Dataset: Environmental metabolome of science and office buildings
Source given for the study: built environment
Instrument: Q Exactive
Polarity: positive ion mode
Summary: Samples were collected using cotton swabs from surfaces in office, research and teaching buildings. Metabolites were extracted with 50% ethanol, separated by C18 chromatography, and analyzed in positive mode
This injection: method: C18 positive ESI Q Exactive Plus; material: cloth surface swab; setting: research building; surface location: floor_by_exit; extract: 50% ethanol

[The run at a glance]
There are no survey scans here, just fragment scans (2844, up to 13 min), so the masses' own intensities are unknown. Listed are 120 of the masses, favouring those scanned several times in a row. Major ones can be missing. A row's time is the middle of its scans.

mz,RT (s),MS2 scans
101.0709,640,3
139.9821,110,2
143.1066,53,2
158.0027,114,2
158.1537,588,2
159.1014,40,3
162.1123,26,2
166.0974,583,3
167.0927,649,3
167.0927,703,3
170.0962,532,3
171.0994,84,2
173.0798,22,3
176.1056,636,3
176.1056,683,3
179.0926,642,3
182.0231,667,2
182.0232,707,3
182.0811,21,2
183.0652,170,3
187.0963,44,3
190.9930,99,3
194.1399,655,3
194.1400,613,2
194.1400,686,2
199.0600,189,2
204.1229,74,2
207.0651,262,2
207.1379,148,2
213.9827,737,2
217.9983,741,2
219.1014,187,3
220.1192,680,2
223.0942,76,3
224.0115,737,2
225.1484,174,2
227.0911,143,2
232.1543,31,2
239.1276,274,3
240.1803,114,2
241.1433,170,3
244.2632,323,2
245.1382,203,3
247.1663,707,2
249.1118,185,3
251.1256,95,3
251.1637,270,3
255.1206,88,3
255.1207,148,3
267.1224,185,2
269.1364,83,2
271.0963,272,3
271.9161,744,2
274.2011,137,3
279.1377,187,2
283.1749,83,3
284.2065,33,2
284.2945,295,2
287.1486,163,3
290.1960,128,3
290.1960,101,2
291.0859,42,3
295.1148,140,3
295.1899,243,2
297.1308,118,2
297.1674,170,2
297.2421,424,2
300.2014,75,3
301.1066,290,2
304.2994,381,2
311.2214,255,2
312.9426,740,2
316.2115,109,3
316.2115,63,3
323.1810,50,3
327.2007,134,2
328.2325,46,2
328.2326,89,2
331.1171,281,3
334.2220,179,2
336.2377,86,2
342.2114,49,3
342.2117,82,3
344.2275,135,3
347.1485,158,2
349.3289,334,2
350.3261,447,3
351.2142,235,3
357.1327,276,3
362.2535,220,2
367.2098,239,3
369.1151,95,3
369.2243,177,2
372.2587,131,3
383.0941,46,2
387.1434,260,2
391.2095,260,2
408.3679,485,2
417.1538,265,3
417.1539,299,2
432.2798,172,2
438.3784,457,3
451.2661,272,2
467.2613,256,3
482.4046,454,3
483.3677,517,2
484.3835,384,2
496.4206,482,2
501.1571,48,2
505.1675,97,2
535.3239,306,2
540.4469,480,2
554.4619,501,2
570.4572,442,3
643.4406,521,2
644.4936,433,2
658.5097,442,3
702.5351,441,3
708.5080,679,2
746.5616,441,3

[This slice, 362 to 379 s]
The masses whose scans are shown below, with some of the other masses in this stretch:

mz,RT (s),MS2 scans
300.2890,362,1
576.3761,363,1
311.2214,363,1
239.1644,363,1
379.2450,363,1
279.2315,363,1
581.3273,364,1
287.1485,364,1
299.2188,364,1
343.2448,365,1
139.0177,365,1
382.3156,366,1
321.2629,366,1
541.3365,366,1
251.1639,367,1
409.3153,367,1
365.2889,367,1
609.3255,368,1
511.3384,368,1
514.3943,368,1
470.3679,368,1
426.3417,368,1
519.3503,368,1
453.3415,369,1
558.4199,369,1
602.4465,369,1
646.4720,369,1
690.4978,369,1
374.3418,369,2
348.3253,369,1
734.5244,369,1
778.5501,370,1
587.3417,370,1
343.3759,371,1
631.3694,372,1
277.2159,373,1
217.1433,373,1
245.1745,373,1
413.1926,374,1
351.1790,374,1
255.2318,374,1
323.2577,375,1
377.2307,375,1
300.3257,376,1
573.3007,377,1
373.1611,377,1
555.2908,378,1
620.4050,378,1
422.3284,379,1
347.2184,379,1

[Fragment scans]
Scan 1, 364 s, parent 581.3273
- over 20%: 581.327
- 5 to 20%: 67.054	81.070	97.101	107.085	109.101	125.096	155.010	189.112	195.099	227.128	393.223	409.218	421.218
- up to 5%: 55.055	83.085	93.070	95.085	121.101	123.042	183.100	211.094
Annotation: Ion C29H50NaO10+, likely [M+Na]+ of C29H50O10; structure open. This ion alone may not settle the call. Estimated probability 0.80.
Peak assignments: 55.055 C4H7+ | 67.054 C5H7+ | 81.070 C6H9+ | 83.085 C6H11+ | 93.070 C7H9+ | 95.085 C7H11+ | 97.101 C7H13+ | 107.085 C8H11+ | 109.101 C8H13+ | 121.101 C9H13+ | 123.042 C5H8NaO2+ | 125.096 C8H13O+ | 183.100 C8H16NaO3+ | 189.112 C9H17O4+ | 195.099 C9H16NaO3+ | 211.094 C9H16NaO4+ | 227.128 C12H19O4+ | 393.223 C20H34NaO6+ | 409.218 C20H34NaO7+ | 421.218 C21H34NaO7+ | 581.327 precursor

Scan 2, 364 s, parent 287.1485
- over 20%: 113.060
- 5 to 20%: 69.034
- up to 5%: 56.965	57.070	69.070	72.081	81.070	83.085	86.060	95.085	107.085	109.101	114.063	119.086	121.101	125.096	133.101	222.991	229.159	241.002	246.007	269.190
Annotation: Tentatively C=C(C)C(=O)OCCOCCOCCOC(=O)C(=C)C (C14H22O6, [M+H]+). Estimated probability 0.66.
Candidates for C14H22O6 [M+H]+, with the chance of each: C=C(C)C(=O)OCCOCCOCCOC(=O)C(=C)C, p=0.66 | not listed, p=0.34
Peak assignments: 69.034 C4H5O+ | 113.060 C6H9O2+

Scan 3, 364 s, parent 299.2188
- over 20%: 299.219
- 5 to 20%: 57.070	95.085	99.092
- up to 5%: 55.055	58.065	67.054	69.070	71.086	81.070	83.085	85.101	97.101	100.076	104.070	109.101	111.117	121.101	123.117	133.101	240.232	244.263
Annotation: Ion C15H32NaO4+, likely [M+Na]+ of C15H32O4; structure open. Estimated probability 0.92. Likely class: Organooxygen compounds. This ion alone may not settle the call.
Peak assignments: 55.055 C4H7+ | 57.070 C4H9+ | 67.054 C5H7+ | 69.070 C5H9+ | 71.086 C5H11+ | 81.070 C6H9+ | 83.085 C6H11+ | 85.101 C6H13+ | 95.085 C7H11+ | 97.101 C7H13+ | 109.101 C8H13+ | 111.117 C8H15+ | 121.101 C9H13+ | 123.117 C9H15+ | 133.101 C10H13+ | 299.219 precursor

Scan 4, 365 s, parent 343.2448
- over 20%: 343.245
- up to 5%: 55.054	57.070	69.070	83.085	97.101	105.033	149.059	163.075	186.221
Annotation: Composition C17H36NaO5+; not identified further. This ion alone may not settle the call.

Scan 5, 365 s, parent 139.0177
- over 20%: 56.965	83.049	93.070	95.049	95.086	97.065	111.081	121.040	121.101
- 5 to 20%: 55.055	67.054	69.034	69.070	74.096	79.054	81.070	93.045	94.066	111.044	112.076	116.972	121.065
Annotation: By mass alone: 55.055 C4H7+.

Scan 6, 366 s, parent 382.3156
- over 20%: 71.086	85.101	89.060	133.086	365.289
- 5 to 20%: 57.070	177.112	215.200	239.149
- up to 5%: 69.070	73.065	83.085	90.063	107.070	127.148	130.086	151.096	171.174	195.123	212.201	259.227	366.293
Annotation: [M+NH4]+ of C19H40O6; a weak lead is 3,6,9,12,15-Pentaoxatetracosan-1-ol, CCCCCCCCCOCCOCCOCCOCCOCCO or something close to it. Estimated probability 0.51. Likely class: Organooxygen compounds.
Candidates for C19H40O6 [M+NH4]+, with the chance of each: 3,6,9,12,15-Pentaoxatetracosan-1-ol, CCCCCCCCCOCCOCCOCCOCCOCCO, p=0.37 | CCC(C)CCCCCOCCOCCOCCOCCOCCO, p=0.07 | CCCCCCC(C)COCCOCCOCCOCCOCCO, p=0.07 | CCCC(C)CCCCOCCOCCOCCOCCOCCO, p=0.05 | CCCCCC(C)CCOCCOCCOCCOCCOCCO, p=0.05 | not listed, p=0.39
Peak assignments: 57.070 C4H9+ | 71.086 C5H11+ | 73.065 C4H9O+ | 85.101 C6H13+ | 89.060 C4H9O2+ | 133.086 C6H13O3+ | 177.112 C8H17O4+ | 239.149 C10H23O6+ | 365.289 C19H41O6+

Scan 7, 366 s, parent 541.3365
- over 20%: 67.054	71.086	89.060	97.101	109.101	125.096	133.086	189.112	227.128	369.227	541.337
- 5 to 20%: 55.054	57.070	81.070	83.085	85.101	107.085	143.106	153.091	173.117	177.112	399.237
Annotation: Tentative composition C29H49O9+. Estimated probability 0.77.
Peak assignments: 55.054 C4H7+ | 57.070 C4H9+ | 67.054 C5H7+ | 71.086 C5H11+ | 81.070 C6H9+ | 83.085 C6H11+ | 85.101 C6H13+ | 89.060 C4H9O2+ | 97.101 C7H13+ | 107.085 C8H11+ | 109.101 C8H13+ | 125.096 C8H13O+ | 133.086 C6H13O3+ | 143.106 C8H15O2+ | 153.091 C9H13O2+ | 173.117 C9H17O3+ | 177.112 C8H17O4+ | 189.112 C9H17O4+ | 227.128 C12H19O4+ | 369.227 C20H33O6+ | 399.237 C21H35O7+ | 541.337 precursor

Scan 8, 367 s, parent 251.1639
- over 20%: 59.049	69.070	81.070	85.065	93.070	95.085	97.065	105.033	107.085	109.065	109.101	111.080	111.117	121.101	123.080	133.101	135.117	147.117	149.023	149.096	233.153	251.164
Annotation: Ion C15H23O3+, likely [M+H]+ of C15H22O3; structure open. Estimated probability 0.94.
Peak assignments: 59.049 C3H7O+ | 69.070 C5H9+ | 81.070 C6H9+ | 85.065 C5H9O+ | 93.070 C7H9+ | 95.085 C7H11+ | 97.065 C6H9O+ | 105.033 C7H5O+ | 107.085 C8H11+ | 109.065 C7H9O+ | 109.101 C8H13+ | 111.080 C7H11O+ | 111.117 C8H15+ | 121.101 C9H13+ | 123.080 C8H11O+ | 133.101 C10H13+ | 135.117 C10H15+ | 147.117 C11H15+ | 149.096 C10H13O+ | 233.153 C15H21O2+ | 251.164 precursor

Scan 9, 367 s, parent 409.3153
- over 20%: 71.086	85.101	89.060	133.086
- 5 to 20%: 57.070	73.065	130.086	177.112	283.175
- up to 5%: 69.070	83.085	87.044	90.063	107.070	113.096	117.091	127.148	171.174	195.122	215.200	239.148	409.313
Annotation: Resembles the [M+H]+ spectrum of Laureth-5 (CCCCCCCCCCCCOCCOCCOCCOCCOCCO, m/z 407.3367); the precursor differs by +O -CH2. (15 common, 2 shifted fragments) Ion C21H45O7+, neutral C21H44O7. The formula is firmer than the structure.
Peak assignments: 57.070 C4H9+ | 69.070 C5H9+ | 71.086 C5H11+ | 73.065 C4H9O+ | 83.085 C6H11+ | 85.101 C6H13+ | 87.044 C4H7O2+ | 89.060 C4H9O2+ | 113.096 C7H13O+ | 117.091 C6H13O2+ | 127.148 C9H19+ | 133.086 C6H13O3+ | 171.174 C11H23O+ | 177.112 C8H17O4+ | 195.122 C8H19O5+ | 239.148 C10H23O6+ | 409.313 precursor

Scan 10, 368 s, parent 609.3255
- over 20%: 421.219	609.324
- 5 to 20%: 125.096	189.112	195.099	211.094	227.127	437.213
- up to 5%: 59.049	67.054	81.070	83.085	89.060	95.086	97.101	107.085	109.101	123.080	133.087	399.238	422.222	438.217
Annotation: Tentative composition C30H50NaO11+.
Peak assignments: 59.049 C3H7O+ | 67.054 C5H7+ | 81.070 C6H9+ | 83.085 C6H11+ | 89.060 C4H9O2+ | 95.086 C7H11+ | 97.101 C7H13+ | 107.085 C8H11+ | 109.101 C8H13+ | 123.080 C8H11O+ | 125.096 C8H13O+ | 133.087 C6H13O3+ | 189.112 C9H17O4+ | 195.099 C9H16NaO3+ | 211.094 C9H16NaO4+ | 227.127 C12H19O4+ | 399.238 C21H35O7+ | 421.219 C21H34NaO7+ | 437.213 C21H34NaO8+ | 609.324 precursor

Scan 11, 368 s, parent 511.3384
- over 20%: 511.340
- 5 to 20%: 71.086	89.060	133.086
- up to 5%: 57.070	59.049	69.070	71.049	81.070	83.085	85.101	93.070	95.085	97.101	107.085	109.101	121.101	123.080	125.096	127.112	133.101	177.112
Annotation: Ranked ion formulas (unconfirmed): C25H52O8P+ 0.61; C27H47N2O7+ 0.26. If right, neutral C25H51O8P, [M+H]+. If C25H52O8P+: fragment formulas: 177.112 C8H17O4+, 133.101 C10H13+, 133.086 C6H13O3+, 127.112 C8H15O+, 125.096 C8H13O+, 123.080 C8H11O+, 121.101 C9H13+, 109.101 C8H13+, 107.085 C8H11+, 97.101 C7H13+, 95.085 C7H11+, 93.070 C7H9+, 89.060 C4H9O2+, 85.101 C6H13+, 83.085 C6H11+, 81.070 C6H9+, 71.086 C5H11+, 71.049 C4H7O+, 69.070 C5H9+, 59.049 C3H7O+, 57.070 C4H9+.

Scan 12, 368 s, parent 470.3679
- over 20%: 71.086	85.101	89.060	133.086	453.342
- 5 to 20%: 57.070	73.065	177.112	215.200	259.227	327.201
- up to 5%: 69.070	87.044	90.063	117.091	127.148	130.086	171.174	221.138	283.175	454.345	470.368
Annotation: [M+NH4]+ of C23H48O8; a weak lead is CCCCCCCCCOCCOCCOCCOCCOCCOCCOCCO or something close to it. Estimated probability 0.52. Likely class: Organooxygen compounds.
Candidates for C23H48O8 [M+NH4]+, with the chance of each: CCCCCCCCCOCCOCCOCCOCCOCCOCCOCCO, p=0.41 | CCC(C)CCCCCOCCOCCOCCOCCOCCOCCOCCO (in silico), p=0.03 | CC(C)CCCCCCOCCOCCOCCOCCOCCOCCOCCO (in silico), p=0.03 | not listed, p=0.53
Peak assignments: 57.070 C4H9+ | 71.086 C5H11+ | 73.065 C4H9O+ | 85.101 C6H13+ | 89.060 C4H9O2+ | 117.091 C6H13O2+ | 127.148 C9H19+ | 133.086 C6H13O3+ | 171.174 C11H23O+ | 177.112 C8H17O4+ | 215.200 C13H27O2+ | 327.201 C14H31O8+ | 453.342 C23H49O8+ | 470.368 precursor

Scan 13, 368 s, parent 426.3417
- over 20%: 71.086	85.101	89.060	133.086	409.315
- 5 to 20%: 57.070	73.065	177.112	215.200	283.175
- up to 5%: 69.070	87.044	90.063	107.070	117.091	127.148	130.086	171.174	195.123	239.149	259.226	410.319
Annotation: Elutes with scan 9, and the two masses fit one molecule, C21H44O7, as [M+H]+ there and [M+NH4]+ here. [M+NH4]+ of C21H44O7; a weak lead is CCCCCCCCCOCCOCCOCCOCCOCCOCCO or something close to it. Estimated probability 0.51. Likely class: Organooxygen compounds.
Candidates for C21H44O7 [M+NH4]+, with the chance of each: CCCCCCCCCOCCOCCOCCOCCOCCOCCO, p=0.37 | CC(C)CCCCCCOCCOCCOCCOCCOCCOCCO (in silico), p=0.04 | not listed, p=0.59
Peak assignments: 57.070 C4H9+ | 71.086 C5H11+ | 73.065 C4H9O+ | 85.101 C6H13+ | 89.060 C4H9O2+ | 133.086 C6H13O3+ | 177.112 C8H17O4+ | 215.200 C13H27O2+ | 283.175 C12H27O7+ | 409.315 C21H45O7+

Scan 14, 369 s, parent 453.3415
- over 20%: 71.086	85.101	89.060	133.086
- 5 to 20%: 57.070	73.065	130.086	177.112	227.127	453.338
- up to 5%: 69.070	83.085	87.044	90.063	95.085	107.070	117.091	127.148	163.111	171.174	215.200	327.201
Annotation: Appears at about the same time as scan 12, and together they fit one molecule, C23H48O8, as [M+NH4]+ there and [M+H]+ here. Tentatively CCCCCCCCCOCCOCCOCCOCCOCCOCCOCCO (C23H48O8, [M+H]+). Estimated probability 0.54. Likely class: Organooxygen compounds.
Candidates for C23H48O8 [M+H]+, with the chance of each: CCCCCCCCCOCCOCCOCCOCCOCCOCCOCCO, p=0.54 | CC(C)CCCCCCOCCOCCOCCOCCOCCOCCOCCO (in silico), p=0.03 | not listed, p=0.43
Peak assignments: 57.070 C4H9+ | 69.070 C5H9+ | 71.086 C5H11+ | 73.065 C4H9O+ | 85.101 C6H13+ | 87.044 C4H7O2+ | 89.060 C4H9O2+ | 117.091 C6H13O2+ | 133.086 C6H13O3+ | 177.112 C8H17O4+ | 215.200 C13H27O2+ | 227.127 C12H19O4+ | 453.338 precursor

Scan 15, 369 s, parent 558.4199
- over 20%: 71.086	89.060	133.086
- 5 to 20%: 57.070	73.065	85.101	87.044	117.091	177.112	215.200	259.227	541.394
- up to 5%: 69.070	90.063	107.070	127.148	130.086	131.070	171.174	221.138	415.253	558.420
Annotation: Tentatively CCCCCCCCCOCCOCCOCCOCCOCCOCCOCCOCCOCCO (C27H56O10, [M+NH4]+). Estimated probability 0.54. Likely class: Organooxygen compounds.
Candidates for C27H56O10 [M+NH4]+, with the chance of each: CCCCCCCCCOCCOCCOCCOCCOCCOCCOCCOCCOCCO, p=0.54 | not listed, p=0.46
Peak assignments: 57.070 C4H9+ | 71.086 C5H11+ | 73.065 C4H9O+ | 85.101 C6H13+ | 87.044 C4H7O2+ | 89.060 C4H9O2+ | 117.091 C6H13O2+ | 133.086 C6H13O3+ | 177.112 C8H17O4+ | 215.200 C13H27O2+ | 259.227 C15H31O3+ | 541.394 C27H57O10+ | 558.420 precursor

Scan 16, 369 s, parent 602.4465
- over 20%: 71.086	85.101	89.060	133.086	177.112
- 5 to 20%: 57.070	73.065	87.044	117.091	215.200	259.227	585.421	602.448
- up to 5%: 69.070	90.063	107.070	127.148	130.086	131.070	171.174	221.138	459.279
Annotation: Tentatively CCCCCCCCCOCCOCCOCCOCCOCCOCCOCCOCCOCCOCCO (C29H60O11, [M+NH4]+). Estimated probability 0.60. Likely class: Organooxygen compounds.
Candidates for C29H60O11 [M+NH4]+, with the chance of each: CCCCCCCCCOCCOCCOCCOCCOCCOCCOCCOCCOCCOCCO, p=0.60 | not listed, p=0.40
Peak assignments: 57.070 C4H9+ | 71.086 C5H11+ | 73.065 C4H9O+ | 85.101 C6H13+ | 87.044 C4H7O2+ | 89.060 C4H9O2+ | 117.091 C6H13O2+ | 133.086 C6H13O3+ | 171.174 C11H23O+ | 177.112 C8H17O4+ | 215.200 C13H27O2+ | 221.138 C10H21O5+ | 259.227 C15H31O3+ | 585.421 C29H61O11+ | 602.448 precursor

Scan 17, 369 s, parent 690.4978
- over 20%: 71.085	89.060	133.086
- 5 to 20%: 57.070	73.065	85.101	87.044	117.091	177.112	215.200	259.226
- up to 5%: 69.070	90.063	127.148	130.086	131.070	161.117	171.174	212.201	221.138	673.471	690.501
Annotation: Tentatively CCCCCCCCCOCCOCCOCCOCCOCCOCCOCCOCCOCCOCCOCCOCCO (C33H68O13, [M+NH4]+). Estimated probability 0.53. Likely class: Organooxygen compounds.
Candidates for C33H68O13 [M+NH4]+, with the chance of each: CCCCCCCCCOCCOCCOCCOCCOCCOCCOCCOCCOCCOCCOCCOCCO, p=0.53 | not listed, p=0.47
Peak assignments: 57.070 C4H9+ | 71.085 C5H11+ | 73.065 C4H9O+ | 85.101 C6H13+ | 87.044 C4H7O2+ | 89.060 C4H9O2+ | 117.091 C6H13O2+ | 133.086 C6H13O3+ | 171.174 C11H23O+ | 177.112 C8H17O4+ | 215.200 C13H27O2+ | 259.226 C15H31O3+ | 673.471 C33H69O13+ | 690.501 precursor

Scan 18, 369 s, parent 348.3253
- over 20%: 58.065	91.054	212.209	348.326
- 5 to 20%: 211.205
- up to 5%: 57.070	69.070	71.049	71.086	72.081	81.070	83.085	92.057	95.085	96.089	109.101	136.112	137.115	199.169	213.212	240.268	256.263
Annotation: Ion C23H42NO+, likely [M]+ of C23H42NO; structure open. Estimated probability 0.88. Likely class: Benzene and substituted derivatives.
Candidates for C23H42NO [M]+, with the chance of each: CCCCCCCCCCCCC(O)C[N+](C)(C)Cc1ccccc1 (in silico), p=0.14 | CCCCCCCCCCCC(O)CC[N+](C)(C)Cc1ccccc1 (in silico), p=0.07 | not listed, p=0.79
Peak assignments: 57.070 C4H9+ | 58.065 C3H8N+ | 69.070 C5H9+ | 71.049 C4H7O+ | 71.086 C5H11+ | 72.081 C4H10N+ | 81.070 C6H9+ | 83.085 C6H11+ | 91.054 C7H7+ | 95.085 C7H11+ | 109.101 C8H13+ | 136.112 C9H14N+ | 211.205 C14H27O+ | 240.268 C16H34N+ | 256.263 C16H34NO+ | 348.326 precursor

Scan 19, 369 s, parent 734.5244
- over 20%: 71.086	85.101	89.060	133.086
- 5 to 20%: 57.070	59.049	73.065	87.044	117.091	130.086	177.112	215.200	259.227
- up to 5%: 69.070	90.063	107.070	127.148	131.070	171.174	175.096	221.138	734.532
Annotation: [M+NH4]+ of C35H72O14; a weak lead is CCCCCCCCCOCCOCCOCCOCCOCCOCCOCCOCCOCCOCCOCCOCCOCCO or something close to it. Estimated probability 0.52. Likely class: Organooxygen compounds.
Candidates for C35H72O14 [M+NH4]+, with the chance of each: CCCCCCCCCOCCOCCOCCOCCOCCOCCOCCOCCOCCOCCOCCOCCOCCO, p=0.40 | not listed, p=0.60
Peak assignments: 57.070 C4H9+ | 59.049 C3H7O+ | 71.086 C5H11+ | 73.065 C4H9O+ | 85.101 C6H13+ | 87.044 C4H7O2+ | 89.060 C4H9O2+ | 117.091 C6H13O2+ | 133.086 C6H13O3+ | 177.112 C8H17O4+ | 215.200 C13H27O2+ | 259.227 C15H31O3+ | 734.532 precursor

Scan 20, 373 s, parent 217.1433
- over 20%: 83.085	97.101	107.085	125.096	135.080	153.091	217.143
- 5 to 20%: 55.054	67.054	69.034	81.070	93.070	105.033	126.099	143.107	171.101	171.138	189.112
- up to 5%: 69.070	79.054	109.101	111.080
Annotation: Composition C11H21O4+; not identified further. Estimated probability 1.00.
Peak assignments: 55.054 C4H7+ | 67.054 C5H7+ | 69.034 C4H5O+ | 69.070 C5H9+ | 79.054 C6H7+ | 81.070 C6H9+ | 83.085 C6H11+ | 93.070 C7H9+ | 97.101 C7H13+ | 105.033 C7H5O+ | 107.085 C8H11+ | 109.101 C8H13+ | 125.096 C8H13O+ | 135.080 C9H11O+ | 143.107 C8H15O2+ | 153.091 C9H13O2+ | 171.101 C9H15O3+ | 171.138 C10H19O2+ | 189.112 C9H17O4+ | 217.143 precursor

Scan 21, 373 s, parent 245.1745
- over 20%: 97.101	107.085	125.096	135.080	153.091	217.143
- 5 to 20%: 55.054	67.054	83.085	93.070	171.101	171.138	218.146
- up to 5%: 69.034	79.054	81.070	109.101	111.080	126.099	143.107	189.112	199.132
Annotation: Putatively Diethyl azelate (C13H24O4, [M+H]+): CCOC(=O)CCCCCCCC(=O)OCC. Belongs to Fatty Acyls.
Peak assignments: 81.070 C6H9+ | 83.085 C6H11+ | 93.070 C7H9+ | 97.101 C7H13+ | 107.085 C8H11+ | 109.101 C8H13+ | 111.080 C7H11O+ | 125.096 C8H13O+ | 143.107 C8H15O2+ (*CCCCCC(=O)OCC) | 171.101 C9H15O3+ | 171.138 C10H19O2+ (*CCCCCCCC(=O)OCC) | 199.132 C11H19O3+ | 217.143 C11H21O4+

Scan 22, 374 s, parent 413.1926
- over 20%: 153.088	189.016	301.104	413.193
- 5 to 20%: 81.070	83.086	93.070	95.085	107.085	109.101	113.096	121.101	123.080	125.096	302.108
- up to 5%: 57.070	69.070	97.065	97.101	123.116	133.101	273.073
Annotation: Ion C22H30NaO6+, likely [M+Na]+ of C22H30O6; structure open. Estimated probability 0.95. Likely class: Benzene and substituted derivatives.
Peak assignments: 57.070 C4H9+ | 69.070 C5H9+ | 81.070 C6H9+ | 83.086 C6H11+ | 93.070 C7H9+ | 95.085 C7H11+ | 97.065 C6H9O+ | 97.101 C7H13+ | 107.085 C8H11+ | 109.101 C8H13+ | 113.096 C7H13O+ | 121.101 C9H13+ | 123.080 C8H11O+ | 123.116 C9H15+ | 125.096 C8H13O+ | 133.101 C10H13+ | 153.088 C7H14NaO2+ | 189.016 C8H6NaO4+ | 273.073 C13H14NaO5+ | 301.104 C15H18NaO5+ | 413.193 precursor

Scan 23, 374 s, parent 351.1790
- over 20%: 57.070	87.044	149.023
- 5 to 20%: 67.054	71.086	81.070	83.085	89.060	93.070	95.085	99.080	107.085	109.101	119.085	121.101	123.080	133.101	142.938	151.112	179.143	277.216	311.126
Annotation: Ion C19H27O6+, likely [M+H]+ of C19H26O6; structure open. Estimated probability 0.79.
Peak assignments: 57.070 C4H9+ | 67.054 C5H7+ | 71.086 C5H11+ | 81.070 C6H9+ | 83.085 C6H11+ | 87.044 C4H7O2+ | 89.060 C4H9O2+ | 93.070 C7H9+ | 95.085 C7H11+ | 99.080 C6H11O+ | 107.085 C8H11+ | 109.101 C8H13+ | 119.085 C9H11+ | 121.101 C9H13+ | 123.080 C8H11O+ | 133.101 C10H13+ | 149.023 C8H5O3+ | 151.112 C10H15O+ | 179.143 C12H19O+

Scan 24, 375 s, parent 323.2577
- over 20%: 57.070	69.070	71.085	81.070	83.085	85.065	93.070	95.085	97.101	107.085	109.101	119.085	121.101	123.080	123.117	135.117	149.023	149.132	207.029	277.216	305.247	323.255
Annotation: Ion C20H35O3+, likely [M+H]+ of C20H34O3; structure open. Estimated probability 0.87.
Peak assignments: 57.070 C4H9+ | 69.070 C5H9+ | 71.085 C5H11+ | 81.070 C6H9+ | 83.085 C6H11+ | 85.065 C5H9O+ | 93.070 C7H9+ | 95.085 C7H11+ | 97.101 C7H13+ | 107.085 C8H11+ | 109.101 C8H13+ | 119.085 C9H11+ | 121.101 C9H13+ | 123.080 C8H11O+ | 123.117 C9H15+ | 135.117 C10H15+ | 149.132 C11H17+ | 277.216 C18H29O2+ | 305.247 C20H33O2+ | 323.255 precursor

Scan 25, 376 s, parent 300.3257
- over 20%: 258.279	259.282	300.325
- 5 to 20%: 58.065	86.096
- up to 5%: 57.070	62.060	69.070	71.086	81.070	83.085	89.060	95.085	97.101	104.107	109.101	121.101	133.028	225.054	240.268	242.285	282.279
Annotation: Composition C19H42NO+; not identified further. Estimated probability 0.97. Likely class: Organonitrogen compounds.
Candidates for C19H42NO [M]+, with the chance of each: 2-hydroxypropyl-dimethyl-tetradecylazanium, CCCCCCCCCCCCCC[N+](C)(C)CC(C)O, p=0.19 | not listed, p=0.81
Peak assignments: 57.070 C4H9+ | 58.065 C3H8N+ | 86.096 C5H12N+ | 95.085 C7H11+ | 104.107 C5H14NO+ | 258.279 C16H36NO+ | 300.325 precursor

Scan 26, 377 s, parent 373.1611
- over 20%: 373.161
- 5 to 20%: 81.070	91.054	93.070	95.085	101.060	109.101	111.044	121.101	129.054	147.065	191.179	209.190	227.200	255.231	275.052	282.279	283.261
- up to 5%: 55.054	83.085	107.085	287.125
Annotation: Comes out with scan 23, and together they fit one molecule, C19H26O6, as [M+H]+ there and [M+Na]+ here. The ion is then C19H26NaO6+.
Peak assignments: 55.054 C4H7+ | 81.070 C6H9+ | 83.085 C6H11+ | 91.054 C7H7+ | 93.070 C7H9+ | 95.085 C7H11+ | 101.060 C5H9O2+ | 107.085 C8H11+ | 109.101 C8H13+ | 111.044 C6H7O2+ | 121.101 C9H13+ | 129.054 C6H9O3+ | 147.065 C6H11O4+ | 191.179 C14H23+ | 275.052 C12H12NaO6+ | 287.125 C15H20NaO4+ | 373.161 precursor

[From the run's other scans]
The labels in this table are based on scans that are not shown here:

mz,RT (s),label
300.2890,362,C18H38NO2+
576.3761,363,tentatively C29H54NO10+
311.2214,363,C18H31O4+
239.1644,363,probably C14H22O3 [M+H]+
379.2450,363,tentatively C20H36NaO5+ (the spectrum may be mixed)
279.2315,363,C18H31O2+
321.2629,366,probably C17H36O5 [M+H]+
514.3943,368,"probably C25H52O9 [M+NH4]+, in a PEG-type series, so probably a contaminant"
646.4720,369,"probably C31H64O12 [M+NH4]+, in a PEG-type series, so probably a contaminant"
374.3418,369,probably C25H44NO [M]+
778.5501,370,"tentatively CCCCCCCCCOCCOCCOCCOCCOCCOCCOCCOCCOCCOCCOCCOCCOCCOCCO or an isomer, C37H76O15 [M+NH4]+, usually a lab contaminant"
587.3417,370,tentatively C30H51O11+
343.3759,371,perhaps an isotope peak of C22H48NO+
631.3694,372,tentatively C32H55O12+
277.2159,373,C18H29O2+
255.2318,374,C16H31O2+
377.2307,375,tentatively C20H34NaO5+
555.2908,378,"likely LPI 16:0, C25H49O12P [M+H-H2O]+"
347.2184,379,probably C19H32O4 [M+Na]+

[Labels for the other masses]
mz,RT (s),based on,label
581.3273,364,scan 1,probably C29H50O10 [M+Na]+
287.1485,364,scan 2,"tentatively C=C(C)C(=O)OCCOCCOCCOC(=O)C(=C)C, C14H22O6 [M+H]+, usually a lab contaminant"
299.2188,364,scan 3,probably C15H32O4 [M+Na]+
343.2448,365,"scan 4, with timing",probably [M+Na]+ of the molecule that gives 321.2629 (C17H36O5)
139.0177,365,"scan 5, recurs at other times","unlabelled (perhaps background, or a peak's tail)"
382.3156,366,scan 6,"tentatively 3,6,9,12,15-Pentaoxatetracosan-1-ol or an isomer, C19H40O6 [M+NH4]+, usually a lab contaminant"
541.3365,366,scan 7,tentatively C29H49O9+
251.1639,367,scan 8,probably C15H22O3 [M+H]+
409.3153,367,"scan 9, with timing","probably [M+H]+ of the molecule that gives 426.3417 (tentatively CCCCCCCCCOCCOCCOCCOCCOCCOCCO or an isomer), usually a lab contaminant"
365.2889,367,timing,"probably [M+H]+ of the molecule that gives 382.3156 (tentatively 3,6,9,12,15-Pentaoxatetracosan-1-ol or an isomer), usually a lab contaminant"
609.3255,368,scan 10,tentatively C30H50NaO11+
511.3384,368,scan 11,unlabelled
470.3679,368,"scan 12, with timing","probably [M+NH4]+ of the molecule that gives 453.3415 (tentatively CCCCCCCCCOCCOCCOCCOCCOCCOCCOCCO), usually a lab contaminant"
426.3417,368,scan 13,"tentatively CCCCCCCCCOCCOCCOCCOCCOCCOCCO or an isomer, C21H44O7 [M+NH4]+, usually a lab contaminant"
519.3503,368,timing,"probably [M+Na]+ of the molecule that gives 514.3943 (C25H52O9), in a PEG-type series, so probably a contaminant"
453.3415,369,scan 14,"tentatively CCCCCCCCCOCCOCCOCCOCCOCCOCCOCCO, C23H48O8 [M+H]+, usually a lab contaminant"
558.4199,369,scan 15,"tentatively CCCCCCCCCOCCOCCOCCOCCOCCOCCOCCOCCOCCO, C27H56O10 [M+NH4]+, usually a lab contaminant"
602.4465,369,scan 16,"tentatively CCCCCCCCCOCCOCCOCCOCCOCCOCCOCCOCCOCCOCCO, C29H60O11 [M+NH4]+, usually a lab contaminant"
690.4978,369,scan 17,"tentatively CCCCCCCCCOCCOCCOCCOCCOCCOCCOCCOCCOCCOCCOCCOCCO, C33H68O13 [M+NH4]+, usually a lab contaminant"
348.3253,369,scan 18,probably C23H42NO [M]+
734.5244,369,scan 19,"tentatively CCCCCCCCCOCCOCCOCCOCCOCCOCCOCCOCCOCCOCCOCCOCCOCCO or an isomer, C35H72O14 [M+NH4]+, usually a lab contaminant"
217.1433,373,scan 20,C11H21O4+
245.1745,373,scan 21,"putatively Diethyl azelate, C13H24O4 [M+H]+, usually a lab contaminant"
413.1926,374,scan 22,probably C22H30O6 [M+Na]+
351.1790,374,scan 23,probably C19H26O6 [M+H]+
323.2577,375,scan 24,probably C20H34O3 [M+H]+
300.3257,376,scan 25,C19H42NO+
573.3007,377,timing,probably [M+H]+ of the molecule that gives 555.2908 (likely LPI 16:0)
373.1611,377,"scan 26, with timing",probably [M+Na]+ of the molecule that gives 351.1790 (C19H26O6)
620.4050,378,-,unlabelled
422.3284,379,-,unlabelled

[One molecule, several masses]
- At 366 s, 2 masses probably come from one molecule, tentatively 3,6,9,12,15-Pentaoxatetracosan-1-ol or an isomer (C19H40O6), usually a lab contaminant: 382.3156 [M+NH4]+ and 365.2889 [M+H]+.
- At 366 s, 2 masses probably come from one molecule, C17H36O5: 321.2629 [M+H]+ and 343.2448 [M+Na]+.
- At 368 s, 2 masses probably come from one molecule, C25H52O9, in a PEG-type series, so probably a contaminant: 514.3943 [M+NH4]+ and 519.3503 [M+Na]+.
- At 368 s, 2 masses probably come from one molecule, tentatively CCCCCCCCCOCCOCCOCCOCCOCCOCCO or an isomer (C21H44O7), usually a lab contaminant: 426.3417 [M+NH4]+ and 409.3153 [M+H]+.
- At 369 s, 2 masses probably come from one molecule, tentatively CCCCCCCCCOCCOCCOCCOCCOCCOCCOCCO (C23H48O8), usually a lab contaminant: 453.3415 [M+H]+ and 470.3679 [M+NH4]+.
- At 374 s, 2 masses probably come from one molecule, C19H26O6: 351.1790 [M+H]+ and 373.1611 [M+Na]+.
- At 378 s, 2 masses probably come from one molecule, likely LPI 16:0 (C25H49O12P): 555.2908 [M+H-H2O]+ and 573.3007 [M+H]+.